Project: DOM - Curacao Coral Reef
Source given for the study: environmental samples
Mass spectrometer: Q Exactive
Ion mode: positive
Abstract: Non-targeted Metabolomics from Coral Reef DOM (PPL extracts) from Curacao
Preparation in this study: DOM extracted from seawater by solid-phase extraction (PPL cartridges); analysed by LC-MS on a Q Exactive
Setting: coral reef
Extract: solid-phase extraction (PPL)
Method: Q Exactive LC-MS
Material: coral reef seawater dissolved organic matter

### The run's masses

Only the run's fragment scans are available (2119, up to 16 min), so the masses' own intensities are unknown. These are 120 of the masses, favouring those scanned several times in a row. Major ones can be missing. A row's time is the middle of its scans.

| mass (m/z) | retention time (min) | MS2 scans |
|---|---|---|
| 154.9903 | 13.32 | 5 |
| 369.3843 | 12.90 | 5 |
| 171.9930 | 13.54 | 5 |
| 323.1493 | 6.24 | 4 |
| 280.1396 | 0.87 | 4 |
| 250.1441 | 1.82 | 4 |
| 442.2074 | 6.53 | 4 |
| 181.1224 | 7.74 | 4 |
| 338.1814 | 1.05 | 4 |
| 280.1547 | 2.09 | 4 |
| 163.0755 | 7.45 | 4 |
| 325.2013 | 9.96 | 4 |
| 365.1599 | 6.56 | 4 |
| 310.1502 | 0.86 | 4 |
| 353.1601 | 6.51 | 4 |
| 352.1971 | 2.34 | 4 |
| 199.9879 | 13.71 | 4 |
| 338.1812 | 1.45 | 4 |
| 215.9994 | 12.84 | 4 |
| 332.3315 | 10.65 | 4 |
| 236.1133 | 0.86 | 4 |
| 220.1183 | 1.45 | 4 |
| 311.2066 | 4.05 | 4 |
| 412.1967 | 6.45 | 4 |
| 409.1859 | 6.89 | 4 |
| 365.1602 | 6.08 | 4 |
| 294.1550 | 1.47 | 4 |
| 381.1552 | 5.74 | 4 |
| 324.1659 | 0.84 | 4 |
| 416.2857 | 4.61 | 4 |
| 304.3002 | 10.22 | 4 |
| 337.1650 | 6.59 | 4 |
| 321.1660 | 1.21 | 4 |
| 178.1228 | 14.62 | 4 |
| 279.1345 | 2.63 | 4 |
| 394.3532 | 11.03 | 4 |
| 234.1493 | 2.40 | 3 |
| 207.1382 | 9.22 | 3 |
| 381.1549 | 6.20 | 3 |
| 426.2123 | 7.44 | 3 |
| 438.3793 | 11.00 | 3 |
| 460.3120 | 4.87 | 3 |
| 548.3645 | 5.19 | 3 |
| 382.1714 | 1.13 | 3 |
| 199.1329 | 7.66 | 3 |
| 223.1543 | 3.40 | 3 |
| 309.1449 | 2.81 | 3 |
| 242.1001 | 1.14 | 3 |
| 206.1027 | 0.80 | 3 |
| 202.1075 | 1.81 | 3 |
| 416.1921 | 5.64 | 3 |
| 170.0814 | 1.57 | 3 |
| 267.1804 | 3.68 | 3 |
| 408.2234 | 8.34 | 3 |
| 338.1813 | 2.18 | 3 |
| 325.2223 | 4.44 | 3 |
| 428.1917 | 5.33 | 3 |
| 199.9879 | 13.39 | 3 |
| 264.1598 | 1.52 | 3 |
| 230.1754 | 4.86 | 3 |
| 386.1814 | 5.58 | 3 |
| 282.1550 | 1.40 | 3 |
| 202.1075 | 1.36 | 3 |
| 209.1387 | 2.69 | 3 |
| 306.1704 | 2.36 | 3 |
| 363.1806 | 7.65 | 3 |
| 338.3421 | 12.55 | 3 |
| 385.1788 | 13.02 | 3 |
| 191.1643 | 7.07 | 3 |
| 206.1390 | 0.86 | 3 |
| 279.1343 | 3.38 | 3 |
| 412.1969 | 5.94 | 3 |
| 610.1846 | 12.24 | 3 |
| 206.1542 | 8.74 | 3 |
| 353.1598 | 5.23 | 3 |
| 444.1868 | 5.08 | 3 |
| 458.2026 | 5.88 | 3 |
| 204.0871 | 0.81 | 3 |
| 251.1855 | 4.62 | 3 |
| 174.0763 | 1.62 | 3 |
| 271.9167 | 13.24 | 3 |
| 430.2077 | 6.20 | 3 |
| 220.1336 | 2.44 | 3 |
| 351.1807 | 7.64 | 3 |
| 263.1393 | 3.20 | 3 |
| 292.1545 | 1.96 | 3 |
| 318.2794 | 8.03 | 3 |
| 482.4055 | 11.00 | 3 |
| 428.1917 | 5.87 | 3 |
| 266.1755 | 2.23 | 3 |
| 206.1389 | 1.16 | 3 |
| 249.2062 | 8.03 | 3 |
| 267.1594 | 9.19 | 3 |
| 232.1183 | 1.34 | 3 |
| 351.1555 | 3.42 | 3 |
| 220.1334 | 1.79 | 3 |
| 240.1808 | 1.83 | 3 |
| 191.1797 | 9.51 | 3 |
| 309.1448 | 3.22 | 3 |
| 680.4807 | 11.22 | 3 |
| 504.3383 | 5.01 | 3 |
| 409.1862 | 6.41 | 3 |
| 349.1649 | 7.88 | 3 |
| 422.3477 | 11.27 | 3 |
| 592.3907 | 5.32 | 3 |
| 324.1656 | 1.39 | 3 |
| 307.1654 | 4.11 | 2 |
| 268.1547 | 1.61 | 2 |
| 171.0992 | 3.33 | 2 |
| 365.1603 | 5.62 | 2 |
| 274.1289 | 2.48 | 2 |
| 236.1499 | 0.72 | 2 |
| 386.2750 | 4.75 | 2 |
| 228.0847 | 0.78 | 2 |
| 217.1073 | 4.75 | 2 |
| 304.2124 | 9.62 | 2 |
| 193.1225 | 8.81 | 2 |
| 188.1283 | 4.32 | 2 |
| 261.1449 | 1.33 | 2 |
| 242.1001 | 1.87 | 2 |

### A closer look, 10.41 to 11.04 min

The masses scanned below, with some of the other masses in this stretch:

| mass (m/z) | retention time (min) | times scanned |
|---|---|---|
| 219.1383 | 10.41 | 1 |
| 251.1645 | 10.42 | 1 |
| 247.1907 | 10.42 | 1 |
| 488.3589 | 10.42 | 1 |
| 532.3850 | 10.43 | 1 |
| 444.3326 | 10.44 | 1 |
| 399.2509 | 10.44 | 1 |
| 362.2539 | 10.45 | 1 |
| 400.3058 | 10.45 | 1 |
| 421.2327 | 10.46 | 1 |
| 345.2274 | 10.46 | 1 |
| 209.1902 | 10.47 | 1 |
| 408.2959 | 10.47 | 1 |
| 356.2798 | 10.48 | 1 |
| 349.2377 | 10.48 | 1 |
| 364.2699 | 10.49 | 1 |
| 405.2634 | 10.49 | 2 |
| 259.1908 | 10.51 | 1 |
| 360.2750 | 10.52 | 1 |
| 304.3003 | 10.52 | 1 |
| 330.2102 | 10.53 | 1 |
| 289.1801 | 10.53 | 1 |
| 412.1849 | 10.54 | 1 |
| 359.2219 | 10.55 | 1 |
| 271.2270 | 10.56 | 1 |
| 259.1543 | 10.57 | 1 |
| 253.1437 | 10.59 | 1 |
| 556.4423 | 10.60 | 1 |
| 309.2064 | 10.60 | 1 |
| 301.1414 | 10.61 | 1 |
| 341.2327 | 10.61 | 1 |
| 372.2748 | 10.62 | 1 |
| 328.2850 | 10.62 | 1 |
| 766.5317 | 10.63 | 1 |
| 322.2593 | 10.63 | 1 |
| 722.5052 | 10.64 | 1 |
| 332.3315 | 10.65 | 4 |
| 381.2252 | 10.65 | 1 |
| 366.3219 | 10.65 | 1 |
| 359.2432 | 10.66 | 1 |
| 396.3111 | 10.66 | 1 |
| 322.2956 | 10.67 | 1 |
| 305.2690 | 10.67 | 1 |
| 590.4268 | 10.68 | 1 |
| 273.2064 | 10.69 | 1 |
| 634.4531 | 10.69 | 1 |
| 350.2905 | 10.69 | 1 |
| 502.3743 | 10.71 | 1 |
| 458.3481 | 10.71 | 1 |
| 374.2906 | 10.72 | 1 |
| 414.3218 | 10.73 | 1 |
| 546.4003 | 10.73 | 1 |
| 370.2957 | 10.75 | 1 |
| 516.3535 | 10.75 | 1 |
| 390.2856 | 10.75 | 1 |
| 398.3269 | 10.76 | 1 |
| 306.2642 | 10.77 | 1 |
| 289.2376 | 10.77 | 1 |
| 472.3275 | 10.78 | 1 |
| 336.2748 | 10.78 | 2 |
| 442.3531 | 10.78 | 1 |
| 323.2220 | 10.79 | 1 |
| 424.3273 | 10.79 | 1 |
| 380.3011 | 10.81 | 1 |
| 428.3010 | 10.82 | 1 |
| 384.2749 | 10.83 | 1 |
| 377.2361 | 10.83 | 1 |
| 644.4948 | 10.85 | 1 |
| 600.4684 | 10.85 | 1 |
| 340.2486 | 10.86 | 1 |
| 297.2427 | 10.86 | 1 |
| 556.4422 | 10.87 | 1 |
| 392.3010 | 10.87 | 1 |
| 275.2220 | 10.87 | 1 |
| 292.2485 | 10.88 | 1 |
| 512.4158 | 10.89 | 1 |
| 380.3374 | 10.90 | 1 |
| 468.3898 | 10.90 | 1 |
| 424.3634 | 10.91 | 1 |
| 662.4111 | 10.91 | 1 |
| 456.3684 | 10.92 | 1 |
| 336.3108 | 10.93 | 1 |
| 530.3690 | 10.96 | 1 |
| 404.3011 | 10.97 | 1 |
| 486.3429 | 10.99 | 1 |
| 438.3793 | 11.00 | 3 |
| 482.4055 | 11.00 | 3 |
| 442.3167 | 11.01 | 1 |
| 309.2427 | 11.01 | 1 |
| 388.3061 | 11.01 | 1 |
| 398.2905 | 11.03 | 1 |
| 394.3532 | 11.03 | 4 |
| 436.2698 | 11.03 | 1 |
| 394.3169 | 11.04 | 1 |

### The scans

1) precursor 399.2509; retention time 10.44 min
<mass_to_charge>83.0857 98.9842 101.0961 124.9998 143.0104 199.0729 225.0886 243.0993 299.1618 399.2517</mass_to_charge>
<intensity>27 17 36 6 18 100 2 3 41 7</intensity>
[M+H]+, C18H39O7P, CCCCOCCOP(=O)(OCCOCCCC)OCCOCCCC, Tri(butoxyethyl)phosphate [level 2].
Peak formulas, by exact mass: 399.2517 C18H40O7P+ precursor | 299.1618 C12H28O6P+ (*OP(=O)(OCCOCCCC)OCCOCCCC) | 243.0993 C8H20O6P+ | 225.0886 C8H18O5P+ | 199.0729 C6H16O5P+ | 143.0104 C2H8O5P+ | 124.9998 C2H6O4P+ | 101.0961 C6H13O+ (*CCOCCCC) | 98.9842 H4O4P+ | 83.0857 C6H11+

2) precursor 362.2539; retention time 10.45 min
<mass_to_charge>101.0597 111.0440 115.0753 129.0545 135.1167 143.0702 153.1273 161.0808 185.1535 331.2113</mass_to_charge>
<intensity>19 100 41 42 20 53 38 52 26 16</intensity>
Composition C18H36NO6+; not identified further. Confidence 1.00. Class: Fatty Acyls.
Peak formulas, by exact mass: 331.2113 C17H31O6+ loss of CH5N | 185.1535 C11H21O2+ | 161.0808 C7H13O4+ | 153.1273 C10H17O+ | 143.0702 C7H11O3+ | 135.1167 C10H15+ | 129.0545 C6H9O3+ | 115.0753 C6H11O2+ | 111.0440 C6H7O2+ | 101.0597 C5H9O2+

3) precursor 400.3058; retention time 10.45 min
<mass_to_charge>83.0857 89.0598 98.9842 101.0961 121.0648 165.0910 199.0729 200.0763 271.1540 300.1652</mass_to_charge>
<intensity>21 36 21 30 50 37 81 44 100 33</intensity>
Likely formula C22H38O5 ([M+NH4]+, ion C22H42NO5+). Confidence 0.99. Class: Benzene and substituted derivatives.
Peak formulas, by exact mass: 271.1540 C14H23O5+ | 165.0910 C10H13O2+ | 121.0648 C8H9O+ | 101.0961 C6H13O+ | 83.0857 C6H11+
Candidates for C22H38O5 [M+NH4]+, with the chance of each: Triton X-45(n=4), CC(C)(C)CC(C)(C)c1ccc(OCCOCCOCCOCCO)cc1 44% | none of these 56%

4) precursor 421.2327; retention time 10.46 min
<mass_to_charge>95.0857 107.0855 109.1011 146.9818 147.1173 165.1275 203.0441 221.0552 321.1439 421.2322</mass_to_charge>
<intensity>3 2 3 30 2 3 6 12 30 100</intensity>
Elutes with scan 1, and the two masses fit one molecule, C18H39O7P, as [M+H]+ there and [M+Na]+ here. The ion is then C18H39NaO7P+.
Peak formulas, by exact mass: 421.2322 C18H39NaO7P+ precursor | 321.1439 C12H27NaO6P+ | 221.0552 C6H15NaO5P+ | 203.0441 C6H13NaO4P+ | 165.1275 C11H17O+ | 147.1173 C11H15+ | 146.9818 C2H5NaO4P+ | 109.1011 C8H13+ | 107.0855 C8H11+ | 95.0857 C7H11+
Candidates for C18H39O7P [M+Na]+, with the chance of each: Tri(butoxyethyl)phosphate, CCCCOCCOP(=O)(OCCOCCCC)OCCOCCCC 12% | tris[2-(2-methylpropoxy)ethyl] phosphate, CC(C)COCCOP(=O)(OCCOCC(C)C)OCCOCC(C)C 3% | none of these 85%

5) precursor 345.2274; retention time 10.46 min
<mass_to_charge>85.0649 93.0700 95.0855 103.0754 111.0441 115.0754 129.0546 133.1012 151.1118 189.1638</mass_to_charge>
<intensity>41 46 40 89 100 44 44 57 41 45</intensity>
Likely formula C18H32O6 ([M+H]+, ion C18H33O6+). Confidence 0.85.
Peak formulas, by exact mass: 189.1638 C14H21+ | 151.1118 C10H15O+ | 133.1012 C10H13+ | 129.0546 C6H9O3+ | 115.0754 C6H11O2+ | 111.0441 C6H7O2+ | 103.0754 C5H11O2+ | 95.0855 C7H11+ | 93.0700 C7H9+ | 85.0649 C5H9O+

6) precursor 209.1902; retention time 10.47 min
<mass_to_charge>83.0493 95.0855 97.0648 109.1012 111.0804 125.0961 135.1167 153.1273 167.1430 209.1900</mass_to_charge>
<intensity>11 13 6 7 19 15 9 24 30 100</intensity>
Composition C14H25O+; not identified further. Confidence 1.00.
Peak formulas, by exact mass: 209.1900 C14H25O+ precursor | 167.1430 C11H19O+ loss of C3H6 | 153.1273 C10H17O+ loss of C4H8 | 135.1167 C10H15+ loss of C4H10O | 125.0961 C8H13O+ loss of C6H12 | 111.0804 C7H11O+ loss of C7H14 | 109.1012 C8H13+ | 97.0648 C6H9O+ | 95.0855 C7H11+ | 83.0493 C5H7O+

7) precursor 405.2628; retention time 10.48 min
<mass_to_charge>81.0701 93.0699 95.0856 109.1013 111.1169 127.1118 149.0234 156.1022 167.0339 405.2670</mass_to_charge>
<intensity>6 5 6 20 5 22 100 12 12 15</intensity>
Likely formula C24H36O5 ([M+H]+, ion C24H37O5+). Confidence 0.93. Class: Benzene and substituted derivatives.
Peak formulas, by exact mass: 405.2670 C24H37O5+ precursor | 167.0339 C8H7O4+ | 149.0234 C8H5O3+ | 127.1118 C8H15O+ | 111.1169 C8H15+ | 109.1013 C8H13+ | 95.0856 C7H11+ | 93.0699 C7H9+ | 81.0701 C6H9+
Candidates for C24H36O5 [M+H]+, with the chance of each: 2-O-octanoyl 1-O-octyl benzene-1,2-dicarboxylate, CCCCCCCCOC(=O)c1ccccc1C(=O)OC(=O)CCCCCCC 7% | CCCCC(CC)COC(=O)c1ccccc1C(=O)OCC(CC)CCC(C)=O (in silico) 5% | CCCCCCCCOC(=O)c1ccccc1C(=O)OCCCCCCCC=O (in silico) 3% | none of these 85%

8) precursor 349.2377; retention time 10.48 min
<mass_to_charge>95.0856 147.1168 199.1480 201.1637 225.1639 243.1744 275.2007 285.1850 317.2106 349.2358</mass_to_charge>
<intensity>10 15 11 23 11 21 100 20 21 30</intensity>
Composition C21H33O4+; not identified further. Confidence 1.00.
Peak formulas, by exact mass: 349.2358 C21H33O4+ precursor | 317.2106 C20H29O3+ loss of CH4O | 285.1850 C19H25O2+ | 275.2007 C18H27O2+ loss of C3H6O2 | 243.1744 C17H23O+ | 201.1637 C15H21+ | 199.1480 C15H19+ | 147.1168 C11H15+ | 95.0856 C7H11+

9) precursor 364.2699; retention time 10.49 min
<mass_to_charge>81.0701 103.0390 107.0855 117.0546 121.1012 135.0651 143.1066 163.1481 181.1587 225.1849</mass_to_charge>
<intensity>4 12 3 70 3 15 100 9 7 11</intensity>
Likely formula C18H34O6 ([M+NH4]+, ion C18H38NO6+). Confidence 0.97.
Peak formulas, by exact mass: 181.1587 C12H21O+ | 163.1481 C12H19+ | 143.1066 C8H15O2+ | 135.0651 C5H11O4+ | 117.0546 C5H9O3+ | 103.0390 C4H7O3+

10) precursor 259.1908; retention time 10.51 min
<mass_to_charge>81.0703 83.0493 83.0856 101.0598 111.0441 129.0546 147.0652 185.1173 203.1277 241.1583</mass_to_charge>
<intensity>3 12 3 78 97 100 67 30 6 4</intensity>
Neutral formula C14H26O4 ([M+H]+); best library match dibutyladipate, SMILES CCCCOC(=O)CCCCC(=O)OCCCC.
Peak formulas, by exact mass: 203.1277 C10H19O4+ (*OC(=O)CCCCC(=O)OCCCC) | 185.1173 C10H17O3+ (*C(=O)CCCCC(=O)OCCCC) | 147.0652 C6H11O4+ | 129.0546 C6H9O3+ | 111.0441 C6H7O2+ | 101.0598 C5H9O2+ (*C(=O)OCCCC) | 83.0493 C5H7O+

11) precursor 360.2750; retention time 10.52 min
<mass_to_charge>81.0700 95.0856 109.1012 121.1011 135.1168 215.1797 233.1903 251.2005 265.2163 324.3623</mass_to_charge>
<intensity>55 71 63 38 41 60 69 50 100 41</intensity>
Likely formula C19H34O5 ([M+NH4]+, ion C19H38NO5+). Confidence 0.95.
Peak formulas, by exact mass: 265.2163 C17H29O2+ | 251.2005 C16H27O2+ | 233.1903 C16H25O+ | 215.1797 C16H23+ | 135.1168 C10H15+ | 121.1011 C9H13+ | 109.1012 C8H13+ | 95.0856 C7H11+ | 81.0700 C6H9+

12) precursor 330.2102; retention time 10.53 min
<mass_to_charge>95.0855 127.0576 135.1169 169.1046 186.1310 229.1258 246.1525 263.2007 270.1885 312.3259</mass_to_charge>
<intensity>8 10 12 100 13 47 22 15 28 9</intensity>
Likely formula C17H31NO3S ([M+H]+, ion C17H32NO3S+). Confidence 0.91.
Peak formulas, by exact mass: 270.1885 C15H28NOS+ loss of C2H4O2 | 263.2007 C17H27O2+ | 246.1525 C12H24NO2S+ loss of C5H8O | 229.1258 C12H21O2S+ | 186.1310 C10H20NS+ | 169.1046 C10H17S+ | 135.1169 C10H15+ | 127.0576 C7H11S+ | 95.0855 C7H11+

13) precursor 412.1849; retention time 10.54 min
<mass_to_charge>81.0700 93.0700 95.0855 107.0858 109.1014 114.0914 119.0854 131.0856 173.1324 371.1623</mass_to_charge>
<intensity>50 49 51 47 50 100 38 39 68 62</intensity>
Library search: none. No formula scored well. By mass alone: 173.1324 C13H17+, 131.0856 C10H11+, 119.0854 C9H11+, 114.0914 C6H12NO+, 109.1014 C8H13+, 107.0858 C8H11+, 95.0855 C7H11+, 93.0700 C7H9+, 81.0700 C6H9+.

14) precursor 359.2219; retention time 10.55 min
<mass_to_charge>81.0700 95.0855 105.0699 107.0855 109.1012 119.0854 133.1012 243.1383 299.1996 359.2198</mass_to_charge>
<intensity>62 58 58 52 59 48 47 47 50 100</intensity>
Composition C22H31O4+; not identified further. Confidence 1.00.
Peak formulas, by exact mass: 359.2198 C22H31O4+ precursor | 299.1996 C20H27O2+ loss of C2H4O2 | 243.1383 C16H19O2+ | 133.1012 C10H13+ | 119.0854 C9H11+ | 109.1012 C8H13+ | 107.0855 C8H11+ | 105.0699 C8H9+ | 95.0855 C7H11+ | 81.0700 C6H9+

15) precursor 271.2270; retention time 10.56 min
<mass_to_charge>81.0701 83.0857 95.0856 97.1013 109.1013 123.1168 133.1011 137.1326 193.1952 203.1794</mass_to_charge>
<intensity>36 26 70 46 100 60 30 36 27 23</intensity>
Likely formula C16H30O3 ([M+H]+, ion C16H31O3+). Confidence 0.87.
Peak formulas, by exact mass: 203.1794 C15H23+ | 193.1952 C14H25+ loss of C2H6O3 | 137.1326 C10H17+ | 133.1011 C10H13+ | 123.1168 C9H15+ | 109.1013 C8H13+ | 97.1013 C7H13+ | 95.0856 C7H11+ | 83.0857 C6H11+ | 81.0701 C6H9+

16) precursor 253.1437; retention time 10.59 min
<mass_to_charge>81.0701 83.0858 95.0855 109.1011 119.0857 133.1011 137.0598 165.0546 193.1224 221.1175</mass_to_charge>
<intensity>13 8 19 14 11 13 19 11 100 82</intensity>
Composition C14H21O4+; not identified further. Possibly formed in the source. Confidence 1.00.
Peak formulas, by exact mass: 221.1175 C13H17O3+ loss of CH4O | 193.1224 C12H17O2+ loss of C2H4O2 | 165.0546 C9H9O3+ loss of C5H12O | 137.0598 C8H9O2+ | 133.1011 C10H13+ | 119.0857 C9H11+ | 109.1011 C8H13+ | 95.0855 C7H11+ | 83.0858 C6H11+ | 81.0701 C6H9+

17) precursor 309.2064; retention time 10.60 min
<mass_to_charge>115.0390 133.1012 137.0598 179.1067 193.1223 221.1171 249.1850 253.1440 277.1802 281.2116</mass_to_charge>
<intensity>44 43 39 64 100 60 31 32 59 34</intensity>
Composition C18H29O4+; not identified further. Confidence 1.00.
Peak formulas, by exact mass: 281.2116 C17H29O3+ loss of CO | 277.1802 C17H25O3+ loss of CH4O | 253.1440 C14H21O4+ loss of C4H8 | 249.1850 C16H25O2+ loss of C2H4O2 | 221.1171 C13H17O3+ loss of C5H12O | 193.1223 C12H17O2+ | 179.1067 C11H15O2+ | 137.0598 C8H9O2+ | 133.1012 C10H13+ | 115.0390 C5H7O3+

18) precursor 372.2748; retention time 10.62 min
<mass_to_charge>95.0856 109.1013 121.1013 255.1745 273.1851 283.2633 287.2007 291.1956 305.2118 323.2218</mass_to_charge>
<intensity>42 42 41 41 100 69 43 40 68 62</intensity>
Composition C20H38NO5+; not identified further. Confidence 1.00.
Peak formulas, by exact mass: 323.2218 C19H31O4+ | 305.2118 C19H29O3+ | 291.1956 C18H27O3+ | 287.2007 C19H27O2+ | 283.2633 C18H35O2+ loss of C2H3NO3 | 273.1851 C18H25O2+ | 255.1745 C18H23O+ | 121.1013 C9H13+ | 109.1013 C8H13+ | 95.0856 C7H11+

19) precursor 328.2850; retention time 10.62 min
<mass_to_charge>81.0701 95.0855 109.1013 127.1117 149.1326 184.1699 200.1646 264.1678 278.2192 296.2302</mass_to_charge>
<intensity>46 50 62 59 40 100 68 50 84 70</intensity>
Composition C19H38NO3+; not identified further. Confidence 1.00.
Peak formulas, by exact mass: 200.1646 C11H22NO2+ | 184.1699 C11H22NO+ | 149.1326 C11H17+ | 127.1117 C8H15O+ | 109.1013 C8H13+ | 95.0855 C7H11+ | 81.0701 C6H9+

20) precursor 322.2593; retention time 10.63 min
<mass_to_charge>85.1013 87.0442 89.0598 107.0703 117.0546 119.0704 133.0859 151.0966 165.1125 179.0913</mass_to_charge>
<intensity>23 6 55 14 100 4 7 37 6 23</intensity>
Likely formula C16H32O5 ([M+NH4]+, ion C16H36NO5+). Confidence 0.99.
Peak formulas, by exact mass: 179.0913 C7H15O5+ | 165.1125 C7H17O4+ | 151.0966 C6H15O4+ | 133.0859 C6H13O3+ | 119.0704 C5H11O3+ | 117.0546 C5H9O3+ | 107.0703 C4H11O3+ | 89.0598 C4H9O2+ | 87.0442 C4H7O2+ | 85.1013 C6H13+

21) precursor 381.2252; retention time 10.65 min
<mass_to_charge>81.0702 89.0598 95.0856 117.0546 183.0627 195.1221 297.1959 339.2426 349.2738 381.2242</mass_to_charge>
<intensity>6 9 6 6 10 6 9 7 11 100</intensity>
Likely formula C19H34O6 ([M+Na]+, ion C19H34NaO6+). Confidence 0.90. Class: Fatty Acyls. This ion alone may not settle the call.
Peak formulas, by exact mass: 381.2242 C19H34NaO6+ precursor | 195.1221 C8H19O5+ | 183.0627 C7H12NaO4+ | 117.0546 C5H9O3+ | 95.0856 C7H11+ | 89.0598 C4H9O2+ | 81.0702 C6H9+

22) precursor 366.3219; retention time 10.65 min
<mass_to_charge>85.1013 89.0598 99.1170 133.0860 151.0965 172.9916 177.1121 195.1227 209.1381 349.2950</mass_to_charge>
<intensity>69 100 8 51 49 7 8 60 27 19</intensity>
Likely formula C19H40O5 ([M+NH4]+, ion C19H44NO5+). Confidence 0.94. Class: Organooxygen compounds.
Peak formulas, by exact mass: 349.2950 C19H41O5+ loss of NH3 | 209.1381 C9H21O5+ | 195.1227 C8H19O5+ | 151.0965 C6H15O4+ | 99.1170 C7H15+ | 85.1013 C6H13+
Candidates for C19H40O5 [M+NH4]+, with the chance of each: 2-[2-[2-(2-undecoxyethoxy)ethoxy]ethoxy]ethanol, CCCCCCCCCCCOCCOCCOCCOCCO 49% | none of these 51%

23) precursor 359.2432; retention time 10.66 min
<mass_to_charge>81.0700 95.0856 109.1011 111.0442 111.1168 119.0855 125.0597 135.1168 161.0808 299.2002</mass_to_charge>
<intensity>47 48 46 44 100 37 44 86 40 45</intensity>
Elutes with scan 21, and together they fit one molecule, C19H34O6, as [M+Na]+ there and [M+H]+ here. The ion is then C19H35O6+.
Peak formulas, by exact mass: 161.0808 C7H13O4+ | 135.1168 C10H15+ | 125.0597 C7H9O2+ | 119.0855 C9H11+ | 111.1168 C8H15+ | 111.0442 C6H7O2+ | 109.1011 C8H13+ | 95.0856 C7H11+ | 81.0700 C6H9+

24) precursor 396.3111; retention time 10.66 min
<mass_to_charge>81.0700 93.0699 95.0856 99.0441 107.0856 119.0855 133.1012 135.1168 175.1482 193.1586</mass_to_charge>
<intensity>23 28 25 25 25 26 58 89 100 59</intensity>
Composition C23H42NO4+; not identified further. Confidence 1.00.
Peak formulas, by exact mass: 193.1586 C13H21O+ | 175.1482 C13H19+ | 135.1168 C10H15+ | 133.1012 C10H13+ | 119.0855 C9H11+ | 107.0856 C8H11+ | 99.0441 C5H7O2+ | 95.0856 C7H11+ | 93.0699 C7H9+ | 81.0700 C6H9+

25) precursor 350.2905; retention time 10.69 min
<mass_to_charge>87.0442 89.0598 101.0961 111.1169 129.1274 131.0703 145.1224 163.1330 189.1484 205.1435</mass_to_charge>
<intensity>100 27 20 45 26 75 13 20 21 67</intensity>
Likely formula C18H36O5 ([M+NH4]+, ion C18H40NO5+). Confidence 0.96.
Peak formulas, by exact mass: 205.1435 C10H21O4+ | 189.1484 C10H21O3+ | 163.1330 C8H19O3+ | 145.1224 C8H17O2+ | 131.0703 C6H11O3+ | 129.1274 C8H17O+ | 111.1169 C8H15+ | 101.0961 C6H13O+ | 87.0442 C4H7O2+

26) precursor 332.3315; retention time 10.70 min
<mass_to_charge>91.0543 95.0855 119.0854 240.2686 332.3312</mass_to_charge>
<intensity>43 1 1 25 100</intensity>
Composition C23H42N+; not identified further. Confidence 1.00. Class: Benzene and substituted derivatives.
Peak formulas, by exact mass: 332.3312 C23H42N+ precursor | 240.2686 C16H34N+ loss of C7H8 | 91.0543 C7H7+

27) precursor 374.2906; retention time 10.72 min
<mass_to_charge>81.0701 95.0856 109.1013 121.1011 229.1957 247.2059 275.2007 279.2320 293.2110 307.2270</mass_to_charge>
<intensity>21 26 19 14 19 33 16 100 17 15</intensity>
Likely formula C20H36O5 ([M+NH4]+, ion C20H40NO5+). Confidence 0.96.
Peak formulas, by exact mass: 307.2270 C19H31O3+ | 293.2110 C18H29O3+ | 279.2320 C18H31O2+ | 275.2007 C18H27O2+ | 247.2059 C17H27O+ | 229.1957 C17H25+ | 121.1011 C9H13+ | 109.1013 C8H13+ | 95.0856 C7H11+ | 81.0701 C6H9+

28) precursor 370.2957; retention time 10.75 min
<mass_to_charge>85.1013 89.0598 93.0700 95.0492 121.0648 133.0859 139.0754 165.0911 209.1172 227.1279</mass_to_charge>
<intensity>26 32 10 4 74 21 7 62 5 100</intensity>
Likely formula C21H36O4 ([M+NH4]+, ion C21H40NO4+). Confidence 0.99. Class: Phenol ethers.
Peak formulas, by exact mass: 227.1279 C12H19O4+ | 165.0911 C10H13O2+ | 139.0754 C8H11O2+ | 121.0648 C8H9O+ | 95.0492 C6H7O+ | 93.0700 C7H9+ | 85.1013 C6H13+
Candidates for C21H36O4 [M+NH4]+, with the chance of each: CCCCCCC(C)(C)c1ccc(OCCOCCOCCO)cc1 29% | none of these 71%

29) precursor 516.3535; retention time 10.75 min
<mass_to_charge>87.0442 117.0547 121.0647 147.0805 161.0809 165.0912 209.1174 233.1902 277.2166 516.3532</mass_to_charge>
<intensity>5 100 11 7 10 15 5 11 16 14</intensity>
Likely formula C27H46O8 ([M+NH4]+, ion C27H50NO8+). Confidence 0.97. Class: Benzene and substituted derivatives.
Peak formulas, by exact mass: 516.3532 C27H50NO8+ precursor | 277.2166 C18H29O2+ | 233.1902 C16H25O+ | 209.1174 C12H17O3+ | 165.0912 C10H13O2+ | 161.0809 C7H13O4+ | 147.0805 C10H11O+ | 121.0647 C8H9O+ | 117.0547 C5H9O3+ | 87.0442 C4H7O2+
Candidates for C27H46O8 [M+NH4]+, with the chance of each: COC(=O)COCCOCCOCCOCCOCCOc1ccc(C(C)(C)CC(C)(C)C)cc1 (in silico) 23% | none of these 77%

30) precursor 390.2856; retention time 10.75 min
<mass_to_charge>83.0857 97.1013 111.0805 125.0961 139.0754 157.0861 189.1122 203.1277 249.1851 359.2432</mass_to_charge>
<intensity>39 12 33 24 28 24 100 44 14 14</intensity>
Likely formula C20H36O6 ([M+NH4]+, ion C20H40NO6+). Confidence 0.90.
Peak formulas, by exact mass: 359.2432 C19H35O6+ loss of CH5N | 203.1277 C10H19O4+ | 189.1122 C9H17O4+ | 157.0861 C8H13O3+ | 139.0754 C8H11O2+ | 125.0961 C8H13O+ | 111.0805 C7H11O+ | 97.1013 C7H13+ | 83.0857 C6H11+

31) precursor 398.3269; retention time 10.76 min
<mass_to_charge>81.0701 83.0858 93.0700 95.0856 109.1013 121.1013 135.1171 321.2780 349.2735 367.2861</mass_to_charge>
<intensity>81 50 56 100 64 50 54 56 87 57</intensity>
Composition C23H44NO4+; not identified further. Confidence 0.99.
Peak formulas, by exact mass: 349.2735 C22H37O3+ | 321.2780 C21H37O2+ loss of C2H7NO2 | 135.1171 C10H15+ | 121.1013 C9H13+ | 109.1013 C8H13+ | 95.0856 C7H11+ | 93.0700 C7H9+ | 83.0858 C6H11+ | 81.0701 C6H9+

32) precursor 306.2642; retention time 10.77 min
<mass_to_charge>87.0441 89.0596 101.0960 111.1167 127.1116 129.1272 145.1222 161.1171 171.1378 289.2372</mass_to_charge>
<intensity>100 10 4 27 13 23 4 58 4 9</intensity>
Likely formula C16H32O4 ([M+NH4]+, ion C16H36NO4+). Confidence 0.88.
Peak formulas, by exact mass: 289.2372 C16H33O4+ loss of NH3 | 161.1171 C8H17O3+ | 129.1272 C8H17O+ | 127.1116 C8H15O+ | 111.1167 C8H15+ | 87.0441 C4H7O2+

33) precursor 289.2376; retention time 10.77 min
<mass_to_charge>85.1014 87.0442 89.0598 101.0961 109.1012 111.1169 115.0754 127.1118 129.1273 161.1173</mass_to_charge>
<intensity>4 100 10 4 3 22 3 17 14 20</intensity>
Elutes with scan 32, and together they fit one molecule, C16H32O4, as [M+NH4]+ there and [M+H]+ here. So this ion is probably C16H33O4+.
Peak formulas, by exact mass: 161.1173 C8H17O3+ | 129.1273 C8H17O+ | 127.1118 C8H15O+ | 111.1169 C8H15+ | 87.0442 C4H7O2+

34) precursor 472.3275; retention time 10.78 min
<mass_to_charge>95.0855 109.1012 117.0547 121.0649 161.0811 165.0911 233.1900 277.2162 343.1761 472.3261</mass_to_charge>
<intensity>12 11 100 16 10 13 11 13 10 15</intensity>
Likely formula C25H42O7 ([M+NH4]+, ion C25H46NO7+). Confidence 0.94.
Peak formulas, by exact mass: 472.3261 C25H46NO7+ precursor | 343.1761 C17H27O7+ | 277.2162 C18H29O2+ | 233.1900 C16H25O+ | 165.0911 C10H13O2+ | 161.0811 C7H13O4+ | 121.0649 C8H9O+ | 117.0547 C5H9O3+ | 109.1012 C8H13+ | 95.0855 C7H11+

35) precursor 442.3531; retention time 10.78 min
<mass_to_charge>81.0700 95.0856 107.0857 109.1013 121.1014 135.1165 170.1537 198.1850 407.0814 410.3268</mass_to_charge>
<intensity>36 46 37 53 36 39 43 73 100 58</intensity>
Best ion formula, uncertain: C25H48NO5+. Confidence 0.54.
Peak formulas, by exact mass: 410.3268 C24H44NO4+ loss of CH4O | 198.1850 C12H24NO+ | 170.1537 C10H20NO+ | 135.1165 C10H15+ | 121.1014 C9H13+ | 109.1013 C8H13+ | 107.0857 C8H11+ | 95.0856 C7H11+ | 81.0700 C6H9+

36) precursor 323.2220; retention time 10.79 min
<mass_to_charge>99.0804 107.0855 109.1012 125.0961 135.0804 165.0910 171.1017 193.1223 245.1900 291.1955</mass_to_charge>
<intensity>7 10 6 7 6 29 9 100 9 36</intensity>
Composition C19H31O4+; not identified further. Confidence 1.00.
Peak formulas, by exact mass: 291.1955 C18H27O3+ loss of CH4O | 245.1900 C17H25O+ loss of C2H6O3 | 193.1223 C12H17O2+ | 171.1017 C9H15O3+ | 165.0910 C10H13O2+ | 135.0804 C9H11O+ | 125.0961 C8H13O+ | 109.1012 C8H13+ | 107.0855 C8H11+ | 99.0804 C6H11O+

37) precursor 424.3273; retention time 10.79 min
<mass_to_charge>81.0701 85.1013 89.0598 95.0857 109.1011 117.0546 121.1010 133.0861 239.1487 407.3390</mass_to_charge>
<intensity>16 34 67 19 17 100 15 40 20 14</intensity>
Likely formula C21H42O7 ([M+NH4]+, ion C21H46NO7+). Confidence 0.96. Class: Carboxylic acids and derivatives.
Peak formulas, by exact mass: 239.1487 C10H23O6+ | 133.0861 C6H13O3+ | 121.1010 C9H13+ | 117.0546 C5H9O3+ | 109.1011 C8H13+ | 95.0857 C7H11+ | 89.0598 C4H9O2+ | 85.1013 C6H13+ | 81.0701 C6H9+

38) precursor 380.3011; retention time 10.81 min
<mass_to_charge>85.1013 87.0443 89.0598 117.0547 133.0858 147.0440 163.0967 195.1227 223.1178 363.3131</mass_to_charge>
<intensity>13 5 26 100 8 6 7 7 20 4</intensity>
Likely formula C19H38O6 ([M+NH4]+, ion C19H42NO6+). Confidence 0.99.
Peak formulas, by exact mass: 223.1178 C9H19O6+ | 195.1227 C8H19O5+ | 163.0967 C7H15O4+ | 133.0858 C6H13O3+ | 117.0547 C5H9O3+ | 89.0598 C4H9O2+ | 87.0443 C4H7O2+ | 85.1013 C6H13+
Candidates for C19H38O6 [M+NH4]+, with the chance of each: methyl 2-[2-[2-(2-decoxyethoxy)ethoxy]ethoxy]acetate, CCCCCCCCCCOCCOCCOCCOCC(=O)OC 46% | none of these 54%

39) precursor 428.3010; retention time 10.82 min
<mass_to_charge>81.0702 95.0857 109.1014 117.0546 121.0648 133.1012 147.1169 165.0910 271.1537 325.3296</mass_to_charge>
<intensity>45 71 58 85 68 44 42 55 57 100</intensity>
Composition C23H42NO6+; not identified further. Confidence 1.00.
Peak formulas, by exact mass: 271.1537 C14H23O5+ | 165.0910 C10H13O2+ | 147.1169 C11H15+ | 133.1012 C10H13+ | 121.0648 C8H9O+ | 117.0546 C5H9O3+ | 109.1014 C8H13+ | 95.0857 C7H11+ | 81.0702 C6H9+

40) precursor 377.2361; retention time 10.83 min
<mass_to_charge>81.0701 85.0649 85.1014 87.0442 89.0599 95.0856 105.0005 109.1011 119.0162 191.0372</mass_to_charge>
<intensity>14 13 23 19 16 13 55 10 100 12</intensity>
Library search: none. Tentative formulas, best first: C19H37O5S+, score 0.46. By mass alone: 109.1011 C8H13+, 95.0856 C7H11+, 89.0599 C4H9O2+, 87.0442 C4H7O2+, 85.1014 C6H13+, 85.0649 C5H9O+, 81.0701 C6H9+. Often a marker: 89.0599 (polyethylene glycol unit); isomers are possible.

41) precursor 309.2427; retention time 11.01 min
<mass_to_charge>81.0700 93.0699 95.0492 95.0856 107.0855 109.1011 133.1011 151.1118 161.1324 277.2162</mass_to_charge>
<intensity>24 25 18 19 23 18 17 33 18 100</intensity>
Probably FA 18:3;O methyl ester, C19H32O3, as [M+H]+. Confidence 0.75.
Peak formulas, by exact mass: 277.2162 C18H29O2+ loss of CH4O | 161.1324 C12H17+ | 151.1118 C10H15O+ | 133.1011 C10H13+ | 109.1011 C8H13+ | 107.0855 C8H11+ | 95.0856 C7H11+ | 95.0492 C6H7O+ | 93.0699 C7H9+ | 81.0700 C6H9+

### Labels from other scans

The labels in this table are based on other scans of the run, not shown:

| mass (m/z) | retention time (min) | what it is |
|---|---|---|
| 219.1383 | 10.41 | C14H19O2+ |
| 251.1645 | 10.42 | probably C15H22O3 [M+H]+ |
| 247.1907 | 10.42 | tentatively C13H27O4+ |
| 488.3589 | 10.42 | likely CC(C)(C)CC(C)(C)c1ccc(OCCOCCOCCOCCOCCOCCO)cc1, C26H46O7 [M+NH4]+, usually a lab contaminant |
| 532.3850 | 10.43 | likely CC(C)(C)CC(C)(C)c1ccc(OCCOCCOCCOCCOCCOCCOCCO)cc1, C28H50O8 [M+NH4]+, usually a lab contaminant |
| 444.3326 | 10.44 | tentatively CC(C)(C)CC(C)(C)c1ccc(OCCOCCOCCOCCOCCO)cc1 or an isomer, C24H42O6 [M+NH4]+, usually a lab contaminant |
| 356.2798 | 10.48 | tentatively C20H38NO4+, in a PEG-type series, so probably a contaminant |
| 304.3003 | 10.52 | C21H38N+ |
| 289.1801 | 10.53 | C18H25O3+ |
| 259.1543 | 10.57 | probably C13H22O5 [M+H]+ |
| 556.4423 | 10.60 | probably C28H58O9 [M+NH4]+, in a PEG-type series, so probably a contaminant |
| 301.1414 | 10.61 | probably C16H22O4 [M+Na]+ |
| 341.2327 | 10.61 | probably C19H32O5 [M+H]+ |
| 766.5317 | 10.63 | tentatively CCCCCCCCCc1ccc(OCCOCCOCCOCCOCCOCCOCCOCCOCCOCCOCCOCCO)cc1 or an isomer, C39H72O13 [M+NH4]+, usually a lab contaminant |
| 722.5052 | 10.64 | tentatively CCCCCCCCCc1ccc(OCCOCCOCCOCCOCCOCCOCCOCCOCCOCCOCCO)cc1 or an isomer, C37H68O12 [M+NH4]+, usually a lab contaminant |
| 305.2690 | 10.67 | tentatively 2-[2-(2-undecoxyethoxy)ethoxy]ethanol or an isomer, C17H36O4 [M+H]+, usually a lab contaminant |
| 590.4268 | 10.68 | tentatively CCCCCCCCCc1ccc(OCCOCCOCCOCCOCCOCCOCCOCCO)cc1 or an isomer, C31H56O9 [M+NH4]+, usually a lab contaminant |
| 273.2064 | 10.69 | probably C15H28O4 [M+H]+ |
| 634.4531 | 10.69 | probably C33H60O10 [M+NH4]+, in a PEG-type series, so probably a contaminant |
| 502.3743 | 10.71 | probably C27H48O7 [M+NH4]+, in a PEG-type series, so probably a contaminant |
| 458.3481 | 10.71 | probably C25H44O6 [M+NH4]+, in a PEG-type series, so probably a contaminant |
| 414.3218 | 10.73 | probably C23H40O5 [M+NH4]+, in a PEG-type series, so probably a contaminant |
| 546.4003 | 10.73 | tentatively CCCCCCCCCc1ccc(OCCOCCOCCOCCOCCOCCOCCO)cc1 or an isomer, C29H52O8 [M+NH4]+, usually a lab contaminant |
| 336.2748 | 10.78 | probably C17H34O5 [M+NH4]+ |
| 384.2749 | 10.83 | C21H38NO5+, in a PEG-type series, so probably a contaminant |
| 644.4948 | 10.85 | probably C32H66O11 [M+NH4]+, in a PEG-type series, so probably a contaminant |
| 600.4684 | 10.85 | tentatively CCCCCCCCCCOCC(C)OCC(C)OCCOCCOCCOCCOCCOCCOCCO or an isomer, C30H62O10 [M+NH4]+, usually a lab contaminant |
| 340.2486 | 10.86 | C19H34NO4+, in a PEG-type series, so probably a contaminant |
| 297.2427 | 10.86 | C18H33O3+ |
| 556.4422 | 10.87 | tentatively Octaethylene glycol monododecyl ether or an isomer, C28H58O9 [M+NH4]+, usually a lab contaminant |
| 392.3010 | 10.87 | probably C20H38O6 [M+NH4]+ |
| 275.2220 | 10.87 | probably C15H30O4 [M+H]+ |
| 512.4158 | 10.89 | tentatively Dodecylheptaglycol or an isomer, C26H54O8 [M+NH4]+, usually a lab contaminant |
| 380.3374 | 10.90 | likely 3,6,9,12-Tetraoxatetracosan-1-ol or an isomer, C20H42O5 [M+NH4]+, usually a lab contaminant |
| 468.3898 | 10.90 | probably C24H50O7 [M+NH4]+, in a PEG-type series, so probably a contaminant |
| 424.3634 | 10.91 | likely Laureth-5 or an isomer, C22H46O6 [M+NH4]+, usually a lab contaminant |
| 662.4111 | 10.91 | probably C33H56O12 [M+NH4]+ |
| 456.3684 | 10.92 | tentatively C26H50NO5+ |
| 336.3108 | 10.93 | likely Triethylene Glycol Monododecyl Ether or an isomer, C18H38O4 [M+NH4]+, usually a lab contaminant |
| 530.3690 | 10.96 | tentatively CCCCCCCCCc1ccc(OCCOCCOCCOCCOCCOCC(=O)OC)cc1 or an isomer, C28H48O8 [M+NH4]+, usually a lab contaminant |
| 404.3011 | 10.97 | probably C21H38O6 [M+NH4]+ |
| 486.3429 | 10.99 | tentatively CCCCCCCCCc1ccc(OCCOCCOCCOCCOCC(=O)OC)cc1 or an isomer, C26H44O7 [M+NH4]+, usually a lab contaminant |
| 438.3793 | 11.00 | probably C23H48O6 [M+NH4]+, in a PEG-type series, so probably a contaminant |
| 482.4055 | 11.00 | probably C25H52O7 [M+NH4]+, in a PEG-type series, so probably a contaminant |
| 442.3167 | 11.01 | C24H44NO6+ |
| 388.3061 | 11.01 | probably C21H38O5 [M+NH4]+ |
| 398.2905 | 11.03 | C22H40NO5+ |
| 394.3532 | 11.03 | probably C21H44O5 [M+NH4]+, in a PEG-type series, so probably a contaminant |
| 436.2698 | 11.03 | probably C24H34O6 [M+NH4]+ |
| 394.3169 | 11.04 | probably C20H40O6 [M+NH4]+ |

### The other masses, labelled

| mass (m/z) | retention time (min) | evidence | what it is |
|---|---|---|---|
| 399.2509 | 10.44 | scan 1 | putatively Tri(butoxyethyl)phosphate, C18H39O7P [M+H]+, usually a lab contaminant |
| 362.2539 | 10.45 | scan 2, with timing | probably [M+NH4]+ of the molecule that gives 345.2274 (C18H32O6) |
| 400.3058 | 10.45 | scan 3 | probably C22H38O5 [M+NH4]+, in a PEG-type series, so probably a contaminant |
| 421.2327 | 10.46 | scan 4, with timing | probably [M+Na]+ of the molecule that gives 399.2509 (putatively Tri(butoxyethyl)phosphate), usually a lab contaminant |
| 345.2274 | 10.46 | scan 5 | probably C18H32O6 [M+H]+ |
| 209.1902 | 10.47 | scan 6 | C14H25O+ |
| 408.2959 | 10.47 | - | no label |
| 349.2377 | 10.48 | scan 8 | C21H33O4+ |
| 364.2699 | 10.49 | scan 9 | probably C18H34O6 [M+NH4]+ |
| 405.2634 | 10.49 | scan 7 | probably C24H36O5 [M+H]+ |
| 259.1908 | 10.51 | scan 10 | putatively dibutyladipate, C14H26O4 [M+H]+, usually a lab contaminant |
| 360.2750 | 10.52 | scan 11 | probably C19H34O5 [M+NH4]+ |
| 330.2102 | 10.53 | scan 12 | probably C17H31NO3S [M+H]+ |
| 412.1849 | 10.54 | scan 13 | no label |
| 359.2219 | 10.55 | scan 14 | C22H31O4+ |
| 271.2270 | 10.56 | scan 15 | probably C16H30O3 [M+H]+ |
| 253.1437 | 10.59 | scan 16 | C14H21O4+ |
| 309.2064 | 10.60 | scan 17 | C18H29O4+ |
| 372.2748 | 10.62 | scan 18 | C20H38NO5+ |
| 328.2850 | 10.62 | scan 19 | C19H38NO3+ |
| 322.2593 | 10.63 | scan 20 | probably C16H32O5 [M+NH4]+ |
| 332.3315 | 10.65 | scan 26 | C23H42N+ |
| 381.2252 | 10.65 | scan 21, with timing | probably [M+Na]+ of the molecule that gives 359.2432 (C19H34O6) |
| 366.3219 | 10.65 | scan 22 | probably C19H40O5 [M+NH4]+ |
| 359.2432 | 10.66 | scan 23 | probably C19H34O6 [M+H]+ |
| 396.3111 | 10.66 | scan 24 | C23H42NO4+ |
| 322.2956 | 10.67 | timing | probably [M+NH4]+ of the molecule that gives 305.2690 (tentatively 2-[2-(2-undecoxyethoxy)ethoxy]ethanol or an isomer), usually a lab contaminant |
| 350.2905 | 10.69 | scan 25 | probably C18H36O5 [M+NH4]+ |
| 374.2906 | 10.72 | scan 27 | probably C20H36O5 [M+NH4]+ |
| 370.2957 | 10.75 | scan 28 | probably C21H36O4 [M+NH4]+, in a PEG-type series, so probably a contaminant |
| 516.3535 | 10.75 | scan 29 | probably C27H46O8 [M+NH4]+, in a PEG-type series, so probably a contaminant |
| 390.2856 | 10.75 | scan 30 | probably C20H36O6 [M+NH4]+ |
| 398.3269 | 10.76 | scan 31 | C23H44NO4+ |
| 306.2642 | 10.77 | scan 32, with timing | probably [M+NH4]+ of the molecule that gives 289.2376 (C16H32O4) |
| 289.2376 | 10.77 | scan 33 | probably C16H32O4 [M+H]+ |
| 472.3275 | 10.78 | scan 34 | probably C25H42O7 [M+NH4]+, in a PEG-type series, so probably a contaminant |
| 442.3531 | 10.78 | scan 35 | tentatively C25H48NO5+ |
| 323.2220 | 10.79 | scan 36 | C19H31O4+ |
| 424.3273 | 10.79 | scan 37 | probably C21H42O7 [M+NH4]+ |
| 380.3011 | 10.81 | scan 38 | probably C19H38O6 [M+NH4]+ |
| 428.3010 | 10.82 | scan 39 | C23H42NO6+, in a PEG-type series, so probably a contaminant |
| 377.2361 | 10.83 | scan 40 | no label |
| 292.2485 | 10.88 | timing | probably [M+NH4]+ of the molecule that gives 275.2220 (C15H30O4) |
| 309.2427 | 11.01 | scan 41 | likely FA 18:3;O methyl ester, C19H32O3 [M+H]+ |

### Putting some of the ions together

- At 10.44 min, 2 masses probably come from one molecule, putatively Tri(butoxyethyl)phosphate (C18H39O7P), usually a lab contaminant: 399.2509 [M+H]+ and 421.2327 [M+Na]+.
- At 10.46 min, 2 masses probably come from one molecule, C18H32O6: 345.2274 [M+H]+ and 362.2539 [M+NH4]+.
- At 10.66 min, 2 masses probably come from one molecule, C19H34O6: 359.2432 [M+H]+ and 381.2252 [M+Na]+.
- At 10.67 min, 2 masses probably come from one molecule, tentatively 2-[2-(2-undecoxyethoxy)ethoxy]ethanol or an isomer (C17H36O4), usually a lab contaminant: 305.2690 [M+H]+ and 322.2956 [M+NH4]+.
- At 10.77 min, 2 masses probably come from one molecule, C16H32O4: 289.2376 [M+H]+ and 306.2642 [M+NH4]+.
- At 10.87 min, 2 masses probably come from one molecule, C15H30O4: 275.2220 [M+H]+ and 292.2485 [M+NH4]+.